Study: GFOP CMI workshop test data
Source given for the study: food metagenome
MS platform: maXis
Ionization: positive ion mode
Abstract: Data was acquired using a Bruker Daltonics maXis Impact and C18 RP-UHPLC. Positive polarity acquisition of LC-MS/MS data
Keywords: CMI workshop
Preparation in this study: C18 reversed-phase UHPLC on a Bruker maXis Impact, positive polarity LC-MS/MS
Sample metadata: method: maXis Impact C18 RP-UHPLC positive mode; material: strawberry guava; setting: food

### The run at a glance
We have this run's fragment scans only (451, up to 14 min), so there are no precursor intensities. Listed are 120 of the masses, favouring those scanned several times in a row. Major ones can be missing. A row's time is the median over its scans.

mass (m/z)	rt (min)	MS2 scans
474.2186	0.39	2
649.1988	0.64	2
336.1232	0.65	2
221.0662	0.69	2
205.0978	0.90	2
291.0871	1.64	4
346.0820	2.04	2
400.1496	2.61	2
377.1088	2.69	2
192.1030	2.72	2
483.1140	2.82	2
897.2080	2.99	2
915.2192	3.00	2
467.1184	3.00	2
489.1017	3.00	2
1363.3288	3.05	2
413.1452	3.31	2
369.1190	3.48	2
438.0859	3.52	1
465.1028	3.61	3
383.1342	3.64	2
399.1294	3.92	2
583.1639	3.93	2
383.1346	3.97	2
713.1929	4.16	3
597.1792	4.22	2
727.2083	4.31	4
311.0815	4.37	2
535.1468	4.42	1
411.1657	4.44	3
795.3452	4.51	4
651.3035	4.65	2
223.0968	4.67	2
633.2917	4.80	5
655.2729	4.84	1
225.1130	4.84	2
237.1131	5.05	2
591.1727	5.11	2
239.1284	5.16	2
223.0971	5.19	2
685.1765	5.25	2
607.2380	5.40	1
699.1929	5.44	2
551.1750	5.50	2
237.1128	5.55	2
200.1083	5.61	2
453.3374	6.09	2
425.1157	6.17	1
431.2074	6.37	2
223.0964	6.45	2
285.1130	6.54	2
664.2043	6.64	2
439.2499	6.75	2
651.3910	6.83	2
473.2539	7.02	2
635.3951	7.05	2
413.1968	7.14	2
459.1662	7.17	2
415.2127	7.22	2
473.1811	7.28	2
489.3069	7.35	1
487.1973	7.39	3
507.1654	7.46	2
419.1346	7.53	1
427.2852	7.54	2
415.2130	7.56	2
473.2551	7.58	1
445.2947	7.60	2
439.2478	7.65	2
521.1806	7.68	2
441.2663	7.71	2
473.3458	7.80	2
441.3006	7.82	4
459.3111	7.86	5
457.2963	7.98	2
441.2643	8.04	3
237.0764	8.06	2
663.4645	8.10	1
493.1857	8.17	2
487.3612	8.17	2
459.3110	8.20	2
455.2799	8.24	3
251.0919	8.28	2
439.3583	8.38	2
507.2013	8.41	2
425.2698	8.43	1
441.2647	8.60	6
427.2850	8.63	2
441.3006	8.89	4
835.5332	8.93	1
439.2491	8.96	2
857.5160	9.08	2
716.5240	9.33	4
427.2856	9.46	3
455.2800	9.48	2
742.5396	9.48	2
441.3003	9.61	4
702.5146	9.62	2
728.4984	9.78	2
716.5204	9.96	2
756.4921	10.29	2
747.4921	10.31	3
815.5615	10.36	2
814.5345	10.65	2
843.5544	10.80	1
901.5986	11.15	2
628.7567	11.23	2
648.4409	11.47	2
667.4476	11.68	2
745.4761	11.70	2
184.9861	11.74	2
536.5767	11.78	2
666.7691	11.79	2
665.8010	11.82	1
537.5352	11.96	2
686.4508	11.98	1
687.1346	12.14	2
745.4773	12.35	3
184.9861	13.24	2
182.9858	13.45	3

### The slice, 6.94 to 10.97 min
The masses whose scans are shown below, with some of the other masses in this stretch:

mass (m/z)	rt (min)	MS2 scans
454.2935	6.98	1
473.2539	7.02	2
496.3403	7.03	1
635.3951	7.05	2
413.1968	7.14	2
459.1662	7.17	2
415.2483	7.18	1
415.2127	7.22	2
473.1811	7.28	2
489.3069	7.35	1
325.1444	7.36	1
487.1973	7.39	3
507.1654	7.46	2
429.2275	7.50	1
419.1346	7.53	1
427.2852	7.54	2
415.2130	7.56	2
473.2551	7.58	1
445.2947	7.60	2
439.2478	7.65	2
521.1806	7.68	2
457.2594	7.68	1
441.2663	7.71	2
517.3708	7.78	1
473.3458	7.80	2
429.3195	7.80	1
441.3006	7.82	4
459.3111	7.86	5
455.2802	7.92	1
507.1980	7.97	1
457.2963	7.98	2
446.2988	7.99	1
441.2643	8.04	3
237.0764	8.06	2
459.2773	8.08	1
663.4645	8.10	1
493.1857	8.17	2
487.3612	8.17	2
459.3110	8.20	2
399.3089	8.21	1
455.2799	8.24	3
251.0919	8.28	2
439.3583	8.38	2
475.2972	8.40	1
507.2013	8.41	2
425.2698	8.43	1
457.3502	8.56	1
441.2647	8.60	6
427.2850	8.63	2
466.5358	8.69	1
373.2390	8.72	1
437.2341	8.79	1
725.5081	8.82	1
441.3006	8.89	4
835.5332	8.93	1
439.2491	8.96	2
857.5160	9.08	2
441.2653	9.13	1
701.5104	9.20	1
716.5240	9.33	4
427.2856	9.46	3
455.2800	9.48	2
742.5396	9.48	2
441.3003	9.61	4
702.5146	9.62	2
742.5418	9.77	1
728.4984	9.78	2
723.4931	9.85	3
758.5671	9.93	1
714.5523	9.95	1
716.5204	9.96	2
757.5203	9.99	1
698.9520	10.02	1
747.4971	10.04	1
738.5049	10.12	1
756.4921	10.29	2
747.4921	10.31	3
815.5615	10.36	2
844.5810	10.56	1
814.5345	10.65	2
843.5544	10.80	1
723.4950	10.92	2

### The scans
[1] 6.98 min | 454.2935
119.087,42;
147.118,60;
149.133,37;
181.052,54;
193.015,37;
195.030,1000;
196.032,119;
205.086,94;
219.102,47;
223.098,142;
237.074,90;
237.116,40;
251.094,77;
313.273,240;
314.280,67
Best ion formula, uncertain: C21H45NO7P+. This scan alone may not settle the call.

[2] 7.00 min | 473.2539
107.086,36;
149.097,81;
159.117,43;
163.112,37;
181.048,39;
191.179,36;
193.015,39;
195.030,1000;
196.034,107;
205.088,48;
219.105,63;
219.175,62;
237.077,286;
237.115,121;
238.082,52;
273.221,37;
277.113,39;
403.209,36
Likely formula C27H36O7 ([M+H]+, ion C27H37O7+). Estimated probability 0.77.
Peaks: 237.077: C12H13O5+; 219.175: C15H23O+; 195.030: C9H7O5+; 159.117: C12H15+; 149.097: C10H13O+
Ranked candidates for C27H36O7 [M+H]+: CC(=O)CCC1C(C2C(=O)CCC2C(CC(C)C)c2c(O)c(C=O)c(O)c(C=O)c2O)C1(C)C (0.21); CC(=O)CCC1C(C2C(=O)CCC2(C)C(c2c(O)c(C=O)c(O)c(C=O)c2O)C(C)C)C1(C)C (0.11); not listed (0.68)

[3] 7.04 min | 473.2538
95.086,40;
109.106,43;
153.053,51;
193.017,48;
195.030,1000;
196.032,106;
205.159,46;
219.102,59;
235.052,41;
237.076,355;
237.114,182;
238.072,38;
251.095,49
Best ion formula, uncertain: C27H37O7+. Estimated probability 0.80.
Peaks: 237.076: C12H13O5+; 219.102: C13H15O3+; 205.159: C14H21O+; 195.030: C9H7O5+; 95.086: C7H11+

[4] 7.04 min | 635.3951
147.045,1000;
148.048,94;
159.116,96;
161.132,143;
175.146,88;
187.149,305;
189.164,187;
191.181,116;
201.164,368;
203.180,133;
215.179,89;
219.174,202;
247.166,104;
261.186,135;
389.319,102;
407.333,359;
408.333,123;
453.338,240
Likely formula C39H54O7 ([M+H]+, ion C39H55O7+). Estimated probability 0.97.
Peaks: 453.338: C30H45O3+; 407.333: C29H43O+; 261.186: C17H25O2+; 219.174: C15H23O+; 215.179: C16H23+; 203.180: C15H23+; 201.164: C15H21+; 189.164: C14H21+; 187.149: C14H19+; 161.132: C12H17+; 147.045: C9H7O2+
Ranked candidates for C39H54O7 [M+H]+: 3-O-Coumaroylarjunolic acid, CC1(C)CCC2(C(=O)O)CCC3(C)C(=CCC4C5(C)CC(O)C(OC(=O)C=Cc6ccc(O)cc6)C(C)(CO)C5CCC43C)C2C1 (0.07); 3-O-trans-p-coumaroyltormentic acid, CC1CCC2(C(=O)O)CCC3(C)C(=CCC4C5(C)CC(O)C(OC(=O)C=Cc6ccc(O)cc6)C(C)(C)C5CCC43C)C2C1(C)O (0.05); 3-O-Coumaroylasiatic acid, CC1CCC2(C(=O)O)CCC3(C)C(=CCC4C5(C)CC(O)C(OC(=O)C=Cc6ccc(O)cc6)C(C)(CO)C5CCC43C)C2C1C (0.04); CC1(C)CCC2(C(=O)O)CCC3(C)C(=CCC4C5(C)CC(O)C(O)C(C)(COC(=O)C=Cc6ccc(O)cc6)C5CCC43C)C2C1 (0.04); not listed (0.80)

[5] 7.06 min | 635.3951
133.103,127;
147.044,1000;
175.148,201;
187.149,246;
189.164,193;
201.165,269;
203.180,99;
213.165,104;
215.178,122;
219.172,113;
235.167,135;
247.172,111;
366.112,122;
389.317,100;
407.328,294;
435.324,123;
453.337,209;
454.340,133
Likely formula C39H54O7 ([M+H]+, ion C39H55O7+). This scan alone may not settle the call. Estimated probability 0.91.
Peaks: 453.337: C30H45O3+; 213.165: C16H21+; 203.180: C15H23+; 189.164: C14H21+; 187.149: C14H19+; 175.148: C13H19+; 147.044: C9H7O2+
Ranked candidates for C39H54O7 [M+H]+: 3-O-Coumaroylarjunolic acid, CC1(C)CCC2(C(=O)O)CCC3(C)C(=CCC4C5(C)CC(O)C(OC(=O)C=Cc6ccc(O)cc6)C(C)(CO)C5CCC43C)C2C1 (0.06); 3-O-trans-p-coumaroyltormentic acid, CC1CCC2(C(=O)O)CCC3(C)C(=CCC4C5(C)CC(O)C(OC(=O)C=Cc6ccc(O)cc6)C(C)(C)C5CCC43C)C2C1(C)O (0.05); 3-O-Coumaroylasiatic acid, CC1CCC2(C(=O)O)CCC3(C)C(=CCC4C5(C)CC(O)C(OC(=O)C=Cc6ccc(O)cc6)C(C)(CO)C5CCC43C)C2C1C (0.03); CC1(C)CCC2(C(=O)O)CCC3(C)C(=CCC4C5(C)CC(O)C(O)C(C)(COC(=O)C=Cc6ccc(O)cc6)C5CCC43C)C2C1 (0.03); not listed (0.83)

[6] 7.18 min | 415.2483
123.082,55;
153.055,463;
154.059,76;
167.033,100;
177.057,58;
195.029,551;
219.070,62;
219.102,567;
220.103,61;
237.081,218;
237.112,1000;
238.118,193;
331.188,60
Best ion formula, uncertain: C25H35O5+. Estimated probability 0.51.
Peaks: 237.112: C13H17O4+; 219.102: C13H15O3+; 195.029: C9H7O5+; 153.055: C8H9O3+

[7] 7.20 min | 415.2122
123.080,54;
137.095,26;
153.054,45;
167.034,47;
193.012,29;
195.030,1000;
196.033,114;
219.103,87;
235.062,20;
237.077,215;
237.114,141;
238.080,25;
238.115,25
Likely formula C24H30O6 ([M+H]+, ion C24H31O6+). Estimated probability 0.85.
Peaks: 237.077: C12H13O5+; 219.103: C13H15O3+; 195.030: C9H7O5+; 167.034: C8H7O4+; 153.054: C8H9O3+
Ranked candidates for C24H30O6 [M+H]+: CC(=O)Oc1c(OCC=C(C)CCC=C(C)C)c2c(OC(C)C)cccc2oc1=O (0.15); CC(=O)Oc1c(OCC=C(C)CCC=C(C)C)c2ccc(OC(C)C)cc2oc1=O (0.08); CC(=O)Oc1c(OC(C)C)c(=O)oc2cc(OCC=C(C)CCC=C(C)C)ccc12 (0.07); CC(=O)Oc1cccc2oc(=O)c(OCC=C(C)CCC=C(C)C)c(OC(C)C)c12 (0.05); CC(=O)Oc1c(OCC=C(C)CCC=C(C)C)c(=O)oc2cccc(OC(C)C)c12 (0.03); not listed (0.62)

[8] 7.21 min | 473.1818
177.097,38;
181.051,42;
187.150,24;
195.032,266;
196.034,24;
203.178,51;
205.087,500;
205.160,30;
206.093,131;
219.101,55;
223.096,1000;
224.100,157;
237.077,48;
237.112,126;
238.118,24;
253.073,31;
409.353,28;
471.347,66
Best ion formula, uncertain: C25H29O9+. Estimated probability 0.56.
Peaks: 237.112: C13H17O4+; 237.077: C12H13O5+; 223.096: C12H15O4+; 205.087: C12H13O3+; 181.051: C9H9O4+
Ranked candidates for C25H28O9 [M+H]+: CC(C)CC1c2c(cc(O)c(C=O)c2O)OC(c2c(O)c(C=O)c(O)c(C=O)c2O)C1C(C)C (0.10); CC(C)CC(=O)c1c(O)cc2c(c1O)CC(C(C)C)C(c1c(O)c(C=O)c(O)c(C=O)c1O)O2 (0.05); not listed (0.85)

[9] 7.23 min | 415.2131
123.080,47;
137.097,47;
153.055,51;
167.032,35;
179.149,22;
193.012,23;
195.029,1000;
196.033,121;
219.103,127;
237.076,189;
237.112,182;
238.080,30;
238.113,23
Likely formula C24H30O6 ([M+H]+, ion C24H31O6+). Estimated probability 0.85.
Peaks: 237.112: C13H17O4+; 237.076: C12H13O5+; 219.103: C13H15O3+; 195.029: C9H7O5+; 153.055: C8H9O3+; 137.097: C9H13O+; 123.080: C8H11O+
Ranked candidates for C24H30O6 [M+H]+: CC(=O)Oc1c(OCC=C(C)CCC=C(C)C)c2c(OC(C)C)cccc2oc1=O (0.15); CC(=O)Oc1c(OCC=C(C)CCC=C(C)C)c2ccc(OC(C)C)cc2oc1=O (0.08); CC(=O)Oc1c(OC(C)C)c(=O)oc2cc(OCC=C(C)CCC=C(C)C)ccc12 (0.07); CC(=O)Oc1cccc2oc(=O)c(OCC=C(C)CCC=C(C)C)c(OC(C)C)c12 (0.05); CC(=O)Oc1c(OCC=C(C)CCC=C(C)C)c(=O)oc2cccc(OC(C)C)c12 (0.03); not listed (0.62)

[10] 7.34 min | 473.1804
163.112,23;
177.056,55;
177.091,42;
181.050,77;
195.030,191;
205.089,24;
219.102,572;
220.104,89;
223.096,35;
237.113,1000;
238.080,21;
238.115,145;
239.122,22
Best ion formula, uncertain: C25H29O9+. Estimated probability 0.53.
Peaks: 237.113: C13H17O4+; 219.102: C13H15O3+; 195.030: C9H7O5+; 181.050: C9H9O4+; 177.091: C11H13O2+

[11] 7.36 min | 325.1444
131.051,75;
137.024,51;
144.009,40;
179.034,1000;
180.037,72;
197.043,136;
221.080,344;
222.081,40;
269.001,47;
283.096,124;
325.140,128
Best ion formula, uncertain: C20H21O4+. Estimated probability 0.73.
Peaks: 179.034: C9H7O4+; 137.024: C7H5O3+

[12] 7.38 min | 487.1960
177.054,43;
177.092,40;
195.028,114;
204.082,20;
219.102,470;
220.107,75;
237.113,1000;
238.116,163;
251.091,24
Best ion formula, uncertain: C26H31O9+. Estimated probability 0.73.
Peaks: 237.113: C13H17O4+; 219.102: C13H15O3+; 177.092: C11H13O2+; 177.054: C10H9O3+

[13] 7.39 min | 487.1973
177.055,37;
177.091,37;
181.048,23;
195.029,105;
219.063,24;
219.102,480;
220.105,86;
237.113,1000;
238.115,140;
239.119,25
Best ion formula, uncertain: C26H31O9+. Estimated probability 0.73.
Peaks: 237.113: C13H17O4+; 219.102: C13H15O3+; 195.029: C9H7O5+

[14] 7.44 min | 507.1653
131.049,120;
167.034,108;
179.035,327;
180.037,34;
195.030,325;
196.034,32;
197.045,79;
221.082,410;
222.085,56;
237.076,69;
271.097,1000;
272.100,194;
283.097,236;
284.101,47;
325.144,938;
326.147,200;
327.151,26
Ranked ion formulas (unconfirmed): C20H31N2O11S+, score 0.12.

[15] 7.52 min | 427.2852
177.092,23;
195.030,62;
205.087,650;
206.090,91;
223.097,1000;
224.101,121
Best ion formula, uncertain: C27H39O4+. Estimated probability 0.72.
Peaks: 223.097: C12H15O4+; 205.087: C12H13O3+

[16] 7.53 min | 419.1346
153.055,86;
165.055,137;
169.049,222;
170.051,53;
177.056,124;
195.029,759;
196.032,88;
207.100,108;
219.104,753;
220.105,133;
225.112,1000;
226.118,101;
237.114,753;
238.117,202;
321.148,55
Best ion formula, uncertain: C21H23O9+. Estimated probability 0.75.
Peaks: 237.114: C13H17O4+; 225.112: C12H17O4+; 195.029: C9H7O5+; 177.056: C10H9O3+; 169.049: C8H9O4+; 165.055: C9H9O3+; 153.055: C8H9O3+

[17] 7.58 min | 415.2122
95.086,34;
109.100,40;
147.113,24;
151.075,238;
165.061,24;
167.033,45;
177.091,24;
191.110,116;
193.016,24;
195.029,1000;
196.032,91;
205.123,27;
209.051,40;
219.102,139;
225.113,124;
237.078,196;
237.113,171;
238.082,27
Likely formula C24H30O6 ([M+H]+, ion C24H31O6+). Estimated probability 0.83.
Peaks: 237.113: C13H17O4+; 225.113: C12H17O4+; 219.102: C13H15O3+; 195.029: C9H7O5+; 151.075: C9H11O2+; 109.100: C8H13+
Ranked candidates for C24H30O6 [M+H]+: CC(=O)Oc1c(OCC=C(C)CCC=C(C)C)c2c(OC(C)C)cccc2oc1=O (0.15); CC(=O)Oc1c(OCC=C(C)CCC=C(C)C)c2ccc(OC(C)C)cc2oc1=O (0.08); CC(=O)Oc1c(OC(C)C)c(=O)oc2cc(OCC=C(C)CCC=C(C)C)ccc12 (0.07); CC(=O)Oc1cccc2oc(=O)c(OCC=C(C)CCC=C(C)C)c(OC(C)C)c12 (0.05); CC(=O)Oc1c(OCC=C(C)CCC=C(C)C)c(=O)oc2cccc(OC(C)C)c12 (0.03); not listed (0.62)

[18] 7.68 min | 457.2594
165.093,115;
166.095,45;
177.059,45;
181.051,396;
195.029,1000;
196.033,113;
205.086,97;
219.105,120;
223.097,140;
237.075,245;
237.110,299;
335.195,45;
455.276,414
Best ion formula, uncertain: C27H37O6+. Estimated probability 0.74.
Peaks: 223.097: C12H15O4+; 205.086: C12H13O3+; 195.029: C9H7O5+; 181.051: C9H9O4+

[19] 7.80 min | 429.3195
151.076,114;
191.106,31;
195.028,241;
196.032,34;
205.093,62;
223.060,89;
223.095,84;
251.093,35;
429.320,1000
Best ion formula, uncertain: C22H46NaO6+. This ion alone may not settle the call.

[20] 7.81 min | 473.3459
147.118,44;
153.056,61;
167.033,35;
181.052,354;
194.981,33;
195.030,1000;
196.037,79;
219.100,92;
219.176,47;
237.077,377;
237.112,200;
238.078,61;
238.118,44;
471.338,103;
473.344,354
Best ion formula, uncertain: C24H50NaO7+. This ion alone may not settle the call.

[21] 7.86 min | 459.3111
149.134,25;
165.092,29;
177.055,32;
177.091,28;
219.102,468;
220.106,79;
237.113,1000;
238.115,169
Best ion formula, uncertain: C28H43O5+. Estimated probability 0.82.
Peaks: 237.113: C13H17O4+; 219.102: C13H15O3+

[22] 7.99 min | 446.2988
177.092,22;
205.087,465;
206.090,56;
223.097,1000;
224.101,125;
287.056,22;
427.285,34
Not annotated.

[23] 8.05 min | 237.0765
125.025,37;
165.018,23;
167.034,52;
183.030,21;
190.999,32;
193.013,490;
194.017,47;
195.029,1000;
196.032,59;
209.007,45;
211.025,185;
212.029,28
Best ion formula, uncertain: C12H13O5+. Estimated probability 0.73.
Peaks: 195.029: C9H7O5+ (loss of C3H6); 193.013: C9H5O5+ (loss of C3H8); 167.034: C8H7O4+ (loss of C4H6O)
Ranked candidates for C12H12O5 [M+H]+: Cc1c(O)c(C=O)c2c(c1O)C(=O)CC(C)O2 (in silico) (0.07); CC=CC(=O)c1c(O)c(C)c(O)c(C=O)c1O (in silico) (0.06); not listed (0.87)

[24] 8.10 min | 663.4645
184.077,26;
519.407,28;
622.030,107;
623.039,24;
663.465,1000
Best ion formula, uncertain: C33H68NaO11+. This ion alone may not settle the call.

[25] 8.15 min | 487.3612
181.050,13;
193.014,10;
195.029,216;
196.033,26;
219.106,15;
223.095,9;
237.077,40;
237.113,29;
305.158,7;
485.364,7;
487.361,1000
Best ion formula, uncertain: C25H52NaO7+. This ion alone may not settle the call.

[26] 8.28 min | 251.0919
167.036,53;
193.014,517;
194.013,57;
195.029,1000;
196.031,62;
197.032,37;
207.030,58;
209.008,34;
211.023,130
Likely formula C13H14O5 ([M+H]+, ion C13H15O5+). Estimated probability 0.73.
Peaks: 207.030: C10H7O5+ (loss of C3H8); 195.029: C9H7O5+ (loss of C4H8); 193.014: C9H5O5+ (loss of C4H10)
Ranked candidates for C13H14O5 [M+H]+: CC(C)=CCc1c(O)c(C=O)c(O)c(C=O)c1O (in silico) (0.11); not listed (0.89)

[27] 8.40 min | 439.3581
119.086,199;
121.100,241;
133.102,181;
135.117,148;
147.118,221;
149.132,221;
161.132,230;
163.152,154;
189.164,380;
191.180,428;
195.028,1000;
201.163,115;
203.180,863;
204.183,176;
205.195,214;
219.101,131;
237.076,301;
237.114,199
Composition C30H47O2+; not identified further. Estimated probability 1.00. Likely class: Prenol lipids.
Peaks: 205.195: C15H25+; 203.180: C15H23+; 191.180: C14H23+; 189.164: C14H21+; 161.132: C12H17+; 147.118: C11H15+; 135.117: C10H15+; 133.102: C10H13+; 119.086: C9H11+
Ranked candidates: Oleanolic acid, CC1(C)CCC2(C(=O)O)CCC3(C)C(=CCC4C5(C)CCC(O)C(C)(C)C5CCC43C)C2C1 as [M+H-H2O]+ (0.10); Ursolic acid (Malol), CC1CC(C(=O)O)C2CCC3(C)C(=CCC4C5(C)CCC(O)C(C)(C)C5CCC43C)C2C1C as [M+H-H2O]+ (0.09); CC1(C)CCC2(C(=O)O)CCC3(C)C(=CCC4C5(C)CC=CC(C)(C)C5CCC43C)C2C1 as [M+H]+ (0.04); CC1CCC2(C(=O)O)CCC3(C)C(=CCC4C5(C)CC=CC(C)(C)C5CCC43C)C2C1C as [M+H]+ (0.03); not listed (0.74)

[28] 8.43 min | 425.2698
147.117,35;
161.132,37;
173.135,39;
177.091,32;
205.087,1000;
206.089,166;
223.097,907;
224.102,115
Ranked ion formulas (unconfirmed): C27H37O4+, score 0.68. If right, neutral C27H36O4, [M+H]+. Under C27H37O4+: peaks explained: 223.097 C12H15O4+, 205.087 C12H13O3+.

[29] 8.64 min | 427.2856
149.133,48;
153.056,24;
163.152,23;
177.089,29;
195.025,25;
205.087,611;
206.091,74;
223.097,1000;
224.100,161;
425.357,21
Best ion formula, uncertain: C27H39O4+. Estimated probability 0.72.
Peaks: 223.097: C12H15O4+; 205.087: C12H13O3+; 149.133: C11H17+

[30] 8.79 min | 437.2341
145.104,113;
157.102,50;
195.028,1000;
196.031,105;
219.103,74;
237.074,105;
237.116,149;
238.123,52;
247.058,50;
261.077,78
Ranked ion formulas (unconfirmed): C22H38NaO5S+, score 0.20.

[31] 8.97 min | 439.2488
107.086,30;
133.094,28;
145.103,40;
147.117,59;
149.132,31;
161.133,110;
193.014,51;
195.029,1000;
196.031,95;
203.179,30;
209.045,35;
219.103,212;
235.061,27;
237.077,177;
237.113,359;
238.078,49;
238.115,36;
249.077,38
Best ion formula, uncertain: C27H35O5+. Estimated probability 0.85.
Peaks: 237.113: C13H17O4+; 237.077: C12H13O5+; 195.029: C9H7O5+; 193.014: C9H5O5+; 161.133: C12H17+; 147.117: C11H15+

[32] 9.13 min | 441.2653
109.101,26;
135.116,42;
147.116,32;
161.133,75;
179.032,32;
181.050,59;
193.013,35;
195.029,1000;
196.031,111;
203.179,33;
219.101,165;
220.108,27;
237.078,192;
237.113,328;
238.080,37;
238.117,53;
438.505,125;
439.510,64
Likely formula C27H36O5 ([M+H]+, ion C27H37O5+). Estimated probability 0.87.
Peaks: 237.113: C13H17O4+; 195.029: C9H7O5+; 181.050: C9H9O4+; 161.133: C12H17+; 135.116: C10H15+
Ranked candidates: CC(C)CC1c2c(O)c(C=O)c(O)c(C=O)c2OC23CCC1(C)C2C1C(CC3C)C1(C)C as [M+H]+ (0.17); CCCC1c2c(O)c(C=O)c(O)c(C=O)c2OC2(C)CCC3C(C=C(C)CCC12)C3(C)C as [M+H]+ (0.16); CC(C)CC(c1c(O)c(C=O)c(O)c(C=O)c1O)C1CCC(C)(O)C2C1CCC1C2C1(C)C as [M+H-H2O]+ (0.06); C=C1CCC2C(C3C1CCC3(C)Cc1c(O)c(C=O)c(O)c(C(=O)CCC)c1O)C2(C)C as [M+H]+ (0.03); not listed (0.58)

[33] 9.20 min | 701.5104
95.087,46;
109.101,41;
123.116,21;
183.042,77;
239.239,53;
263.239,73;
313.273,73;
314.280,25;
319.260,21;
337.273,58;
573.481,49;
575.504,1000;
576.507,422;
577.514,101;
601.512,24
Likely formula C39H73O8P ([M+H]+, ion C39H74O8P+). Estimated probability 0.99.
Peaks: 575.504: C37H67O4+; 313.273: C19H37O3+; 263.239: C18H31O+; 183.042: C5H12O5P+; 109.101: C8H13+

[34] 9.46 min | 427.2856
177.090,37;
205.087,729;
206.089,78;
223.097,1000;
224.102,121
Best ion formula, uncertain: C27H39O4+. Estimated probability 0.72.
Peaks: 223.097: C12H15O4+; 205.087: C12H13O3+

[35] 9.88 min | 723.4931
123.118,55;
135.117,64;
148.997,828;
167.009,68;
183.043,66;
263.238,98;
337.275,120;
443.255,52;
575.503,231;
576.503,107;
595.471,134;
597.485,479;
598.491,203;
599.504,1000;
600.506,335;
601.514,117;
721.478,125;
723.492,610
Tentatively 1-palmitoyl-2-linoleoyl-glycero-3-phosphoethanol, CCCCCC=CCC=CCCCCCCCC(=O)OC(COC(=O)CCCCCCCCCCCCCCC)COP(=O)(O)OCC or a related isomer (C39H73O8P, [M+Na]+). Estimated probability 0.50.
Peaks: 723.492: C39H73NaO8P+ (precursor); 599.504: C37H68NaO4+; 443.255: C21H41NaO6P+; 337.275: C21H37O3+; 263.238: C18H31O+; 167.009: C2H9NaO5P+; 148.997: C2H7NaO4P+; 135.117: C10H15+; 123.118: C9H15+

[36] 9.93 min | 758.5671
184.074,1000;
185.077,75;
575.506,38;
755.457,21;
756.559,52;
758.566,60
A weak lead: PC 34:2, C42H80NO8P, [M+H]+. Estimated probability 0.54.
Peaks: 758.566: C42H81NO8P+ (precursor); 184.074: C5H15NO4P+

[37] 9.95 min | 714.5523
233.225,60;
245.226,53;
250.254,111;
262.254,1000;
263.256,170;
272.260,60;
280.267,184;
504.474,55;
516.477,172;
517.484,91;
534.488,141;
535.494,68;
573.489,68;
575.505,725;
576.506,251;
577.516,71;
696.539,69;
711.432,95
A weak lead: HexCer 34:2;O3, C40H75NO9, [M+H]+. Estimated probability 0.53.
Peaks: 575.505: C37H67O4+; 573.489: C37H65O4+; 534.488: C34H64NO3+; 517.484: C31H65O5+; 516.477: C34H62NO2+; 272.260: C16H34NO2+; 262.254: C18H32N+; 250.254: C17H32N+; 245.226: C18H29+

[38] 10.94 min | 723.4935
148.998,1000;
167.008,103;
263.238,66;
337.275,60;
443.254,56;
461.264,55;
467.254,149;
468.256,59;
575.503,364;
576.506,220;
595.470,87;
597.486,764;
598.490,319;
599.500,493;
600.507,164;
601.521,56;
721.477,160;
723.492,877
Tentatively CCCCCC=CCC=CCCCCCCCC(=O)OCC(COP(=O)(O)OCC)OC(=O)CCCCCCCCCCCCCCC or a related isomer (C39H73O8P, [M+Na]+). Estimated probability 0.53. Likely class: Glycerophospholipids.
Peaks: 723.492: C39H73NaO8P+ (precursor); 601.521: C37H70NaO4+; 599.500: C37H68NaO4+; 467.254: C23H41NaO6P+; 461.264: C21H43NaO7P+; 443.254: C21H41NaO6P+; 337.275: C21H37O3+; 263.238: C18H31O+; 167.008: C2H9NaO5P+; 148.998: C2H7NaO4P+

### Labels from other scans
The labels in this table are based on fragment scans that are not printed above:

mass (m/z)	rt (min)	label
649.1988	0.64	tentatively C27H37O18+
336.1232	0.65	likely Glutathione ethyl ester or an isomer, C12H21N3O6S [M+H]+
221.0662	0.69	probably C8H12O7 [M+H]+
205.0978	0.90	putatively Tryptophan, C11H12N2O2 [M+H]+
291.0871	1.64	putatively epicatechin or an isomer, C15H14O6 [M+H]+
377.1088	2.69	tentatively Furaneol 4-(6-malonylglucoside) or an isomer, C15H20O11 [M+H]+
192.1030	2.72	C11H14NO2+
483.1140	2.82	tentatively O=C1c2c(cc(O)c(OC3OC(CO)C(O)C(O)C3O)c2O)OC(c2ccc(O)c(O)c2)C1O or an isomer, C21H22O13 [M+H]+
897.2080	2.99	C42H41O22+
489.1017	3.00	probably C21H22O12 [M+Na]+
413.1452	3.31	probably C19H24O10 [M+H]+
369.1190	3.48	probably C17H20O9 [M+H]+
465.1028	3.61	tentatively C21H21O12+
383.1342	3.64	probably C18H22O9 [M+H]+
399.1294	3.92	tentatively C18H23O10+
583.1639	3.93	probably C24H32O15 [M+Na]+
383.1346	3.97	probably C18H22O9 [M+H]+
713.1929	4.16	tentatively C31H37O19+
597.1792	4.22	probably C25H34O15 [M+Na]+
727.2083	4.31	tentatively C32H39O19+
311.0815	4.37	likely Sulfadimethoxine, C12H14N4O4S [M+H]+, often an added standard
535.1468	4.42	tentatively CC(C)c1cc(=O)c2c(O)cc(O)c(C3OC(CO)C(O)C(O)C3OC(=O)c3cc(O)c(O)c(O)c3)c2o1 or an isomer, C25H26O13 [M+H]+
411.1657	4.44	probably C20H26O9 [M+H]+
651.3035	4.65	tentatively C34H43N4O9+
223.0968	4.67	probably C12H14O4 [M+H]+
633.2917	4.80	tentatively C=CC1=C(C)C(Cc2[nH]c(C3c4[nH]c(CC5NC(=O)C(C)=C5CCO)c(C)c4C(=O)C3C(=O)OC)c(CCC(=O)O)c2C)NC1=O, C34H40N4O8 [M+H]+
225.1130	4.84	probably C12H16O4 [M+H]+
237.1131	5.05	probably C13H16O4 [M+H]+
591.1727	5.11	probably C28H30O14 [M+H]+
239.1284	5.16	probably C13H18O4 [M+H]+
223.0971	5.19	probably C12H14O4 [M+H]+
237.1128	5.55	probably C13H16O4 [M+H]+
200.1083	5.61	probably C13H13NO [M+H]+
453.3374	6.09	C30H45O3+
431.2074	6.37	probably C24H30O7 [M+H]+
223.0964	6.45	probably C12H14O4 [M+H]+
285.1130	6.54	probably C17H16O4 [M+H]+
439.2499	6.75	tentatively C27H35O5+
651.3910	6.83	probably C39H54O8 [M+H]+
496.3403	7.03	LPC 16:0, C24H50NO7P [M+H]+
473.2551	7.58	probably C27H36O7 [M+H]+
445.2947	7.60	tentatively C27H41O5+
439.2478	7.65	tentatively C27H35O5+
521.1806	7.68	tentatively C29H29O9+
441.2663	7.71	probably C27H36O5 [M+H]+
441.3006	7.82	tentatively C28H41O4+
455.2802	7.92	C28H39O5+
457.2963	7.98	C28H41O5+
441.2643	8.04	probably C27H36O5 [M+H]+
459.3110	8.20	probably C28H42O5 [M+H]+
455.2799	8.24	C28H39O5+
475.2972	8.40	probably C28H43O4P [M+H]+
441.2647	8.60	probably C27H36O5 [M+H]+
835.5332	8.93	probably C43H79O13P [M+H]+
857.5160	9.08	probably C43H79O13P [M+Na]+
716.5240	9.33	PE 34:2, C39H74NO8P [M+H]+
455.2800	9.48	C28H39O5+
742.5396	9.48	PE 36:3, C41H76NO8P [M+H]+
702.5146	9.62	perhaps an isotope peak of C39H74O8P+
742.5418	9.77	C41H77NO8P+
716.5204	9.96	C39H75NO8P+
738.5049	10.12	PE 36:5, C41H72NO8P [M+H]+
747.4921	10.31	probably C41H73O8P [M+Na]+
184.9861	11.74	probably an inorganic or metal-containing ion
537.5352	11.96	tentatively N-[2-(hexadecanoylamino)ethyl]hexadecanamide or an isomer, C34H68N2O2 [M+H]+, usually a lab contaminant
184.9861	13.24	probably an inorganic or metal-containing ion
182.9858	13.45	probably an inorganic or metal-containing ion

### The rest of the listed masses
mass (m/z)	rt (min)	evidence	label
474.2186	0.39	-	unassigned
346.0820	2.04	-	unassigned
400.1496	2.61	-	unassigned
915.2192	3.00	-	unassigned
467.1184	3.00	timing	probably [M+H]+ of the molecule that gives 489.1017 (C21H22O12)
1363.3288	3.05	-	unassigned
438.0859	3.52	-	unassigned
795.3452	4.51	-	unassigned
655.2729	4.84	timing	probably [M+Na]+ of the molecule that gives 633.2917 (C34H40N4O8)
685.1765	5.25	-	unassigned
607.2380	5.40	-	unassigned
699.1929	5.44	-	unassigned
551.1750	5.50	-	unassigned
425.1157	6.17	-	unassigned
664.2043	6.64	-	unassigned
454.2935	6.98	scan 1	tentatively C21H45NO7P+
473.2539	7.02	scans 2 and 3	probably C27H36O7 [M+H]+
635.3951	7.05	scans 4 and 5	probably C39H54O7 [M+H]+
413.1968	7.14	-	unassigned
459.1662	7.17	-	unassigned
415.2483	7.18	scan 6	tentatively C25H35O5+
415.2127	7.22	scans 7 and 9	probably C24H30O6 [M+H]+
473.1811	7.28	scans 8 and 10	tentatively C25H29O9+
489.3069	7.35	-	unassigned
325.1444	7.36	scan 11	tentatively C20H21O4+
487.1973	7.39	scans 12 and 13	tentatively C26H31O9+
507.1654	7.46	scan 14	unassigned
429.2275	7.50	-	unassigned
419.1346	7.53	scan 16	tentatively C21H23O9+
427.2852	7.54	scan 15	tentatively C27H39O4+
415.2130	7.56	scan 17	probably C24H30O6 [M+H]+
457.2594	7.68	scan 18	tentatively C27H37O6+
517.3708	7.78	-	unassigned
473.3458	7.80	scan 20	tentatively C24H50NaO7+
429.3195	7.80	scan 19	tentatively C22H46NaO6+
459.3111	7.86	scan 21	tentatively C28H43O5+
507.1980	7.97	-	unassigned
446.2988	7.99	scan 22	unassigned
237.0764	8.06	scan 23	tentatively C12H13O5+
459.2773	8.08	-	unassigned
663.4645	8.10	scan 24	tentatively C33H68NaO11+
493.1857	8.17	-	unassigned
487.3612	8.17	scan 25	tentatively C25H52NaO7+
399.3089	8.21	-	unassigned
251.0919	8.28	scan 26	probably C13H14O5 [M+H]+
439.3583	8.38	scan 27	C30H47O2+
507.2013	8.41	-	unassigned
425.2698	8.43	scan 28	unassigned
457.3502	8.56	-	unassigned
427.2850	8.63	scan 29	tentatively C27H39O4+
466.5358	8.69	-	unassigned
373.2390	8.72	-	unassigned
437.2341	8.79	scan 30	unassigned
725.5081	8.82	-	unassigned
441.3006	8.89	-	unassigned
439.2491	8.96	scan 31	tentatively C27H35O5+
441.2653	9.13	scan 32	probably C27H36O5 [M+H]+
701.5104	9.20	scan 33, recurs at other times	probably C39H73O8P [M+H]+ (perhaps background, or a peak's tail)
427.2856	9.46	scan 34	tentatively C27H39O4+
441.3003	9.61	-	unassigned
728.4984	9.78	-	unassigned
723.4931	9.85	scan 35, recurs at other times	tentatively 1-palmitoyl-2-linoleoyl-glycero-3-phosphoethanol or an isomer, C39H73O8P [M+Na]+ (perhaps background, or a peak's tail)
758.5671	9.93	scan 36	tentatively PC 34:2, C42H80NO8P [M+H]+
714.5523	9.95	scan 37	tentatively HexCer 34:2;O3, C40H75NO9 [M+H]+
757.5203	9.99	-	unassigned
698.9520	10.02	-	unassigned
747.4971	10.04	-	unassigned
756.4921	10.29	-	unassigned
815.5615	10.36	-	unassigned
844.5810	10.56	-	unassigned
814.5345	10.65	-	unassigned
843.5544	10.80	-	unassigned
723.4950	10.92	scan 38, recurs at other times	tentatively CCCCCC=CCC=CCCCCCCCC(=O)OCC(COP(=O)(O)OCC)OC(=O)CCCCCCCCCCCCCCC or an isomer, C39H73O8P [M+Na]+ (perhaps background, or a peak's tail)
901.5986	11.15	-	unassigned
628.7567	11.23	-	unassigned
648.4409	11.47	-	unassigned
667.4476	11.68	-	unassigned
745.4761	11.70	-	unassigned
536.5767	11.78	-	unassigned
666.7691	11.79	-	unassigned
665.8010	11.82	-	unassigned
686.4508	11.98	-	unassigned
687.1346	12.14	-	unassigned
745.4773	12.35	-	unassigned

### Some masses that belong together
- At 3.00 min, 2 masses probably come from one molecule, C21H22O12: 489.1017 [M+Na]+ and 467.1184 [M+H]+.
- At 4.80 min, 2 masses probably come from one molecule, tentatively C=CC1=C(C)C(Cc2[nH]c(C3c4[nH]c(CC5NC(=O)C(C)=C5CCO)c(C)c4C(=O)C3C(=O)OC)c(CCC(=O)O)c2C)NC1=O (C34H40N4O8): 633.2917 [M+H]+ and 655.2729 [M+Na]+.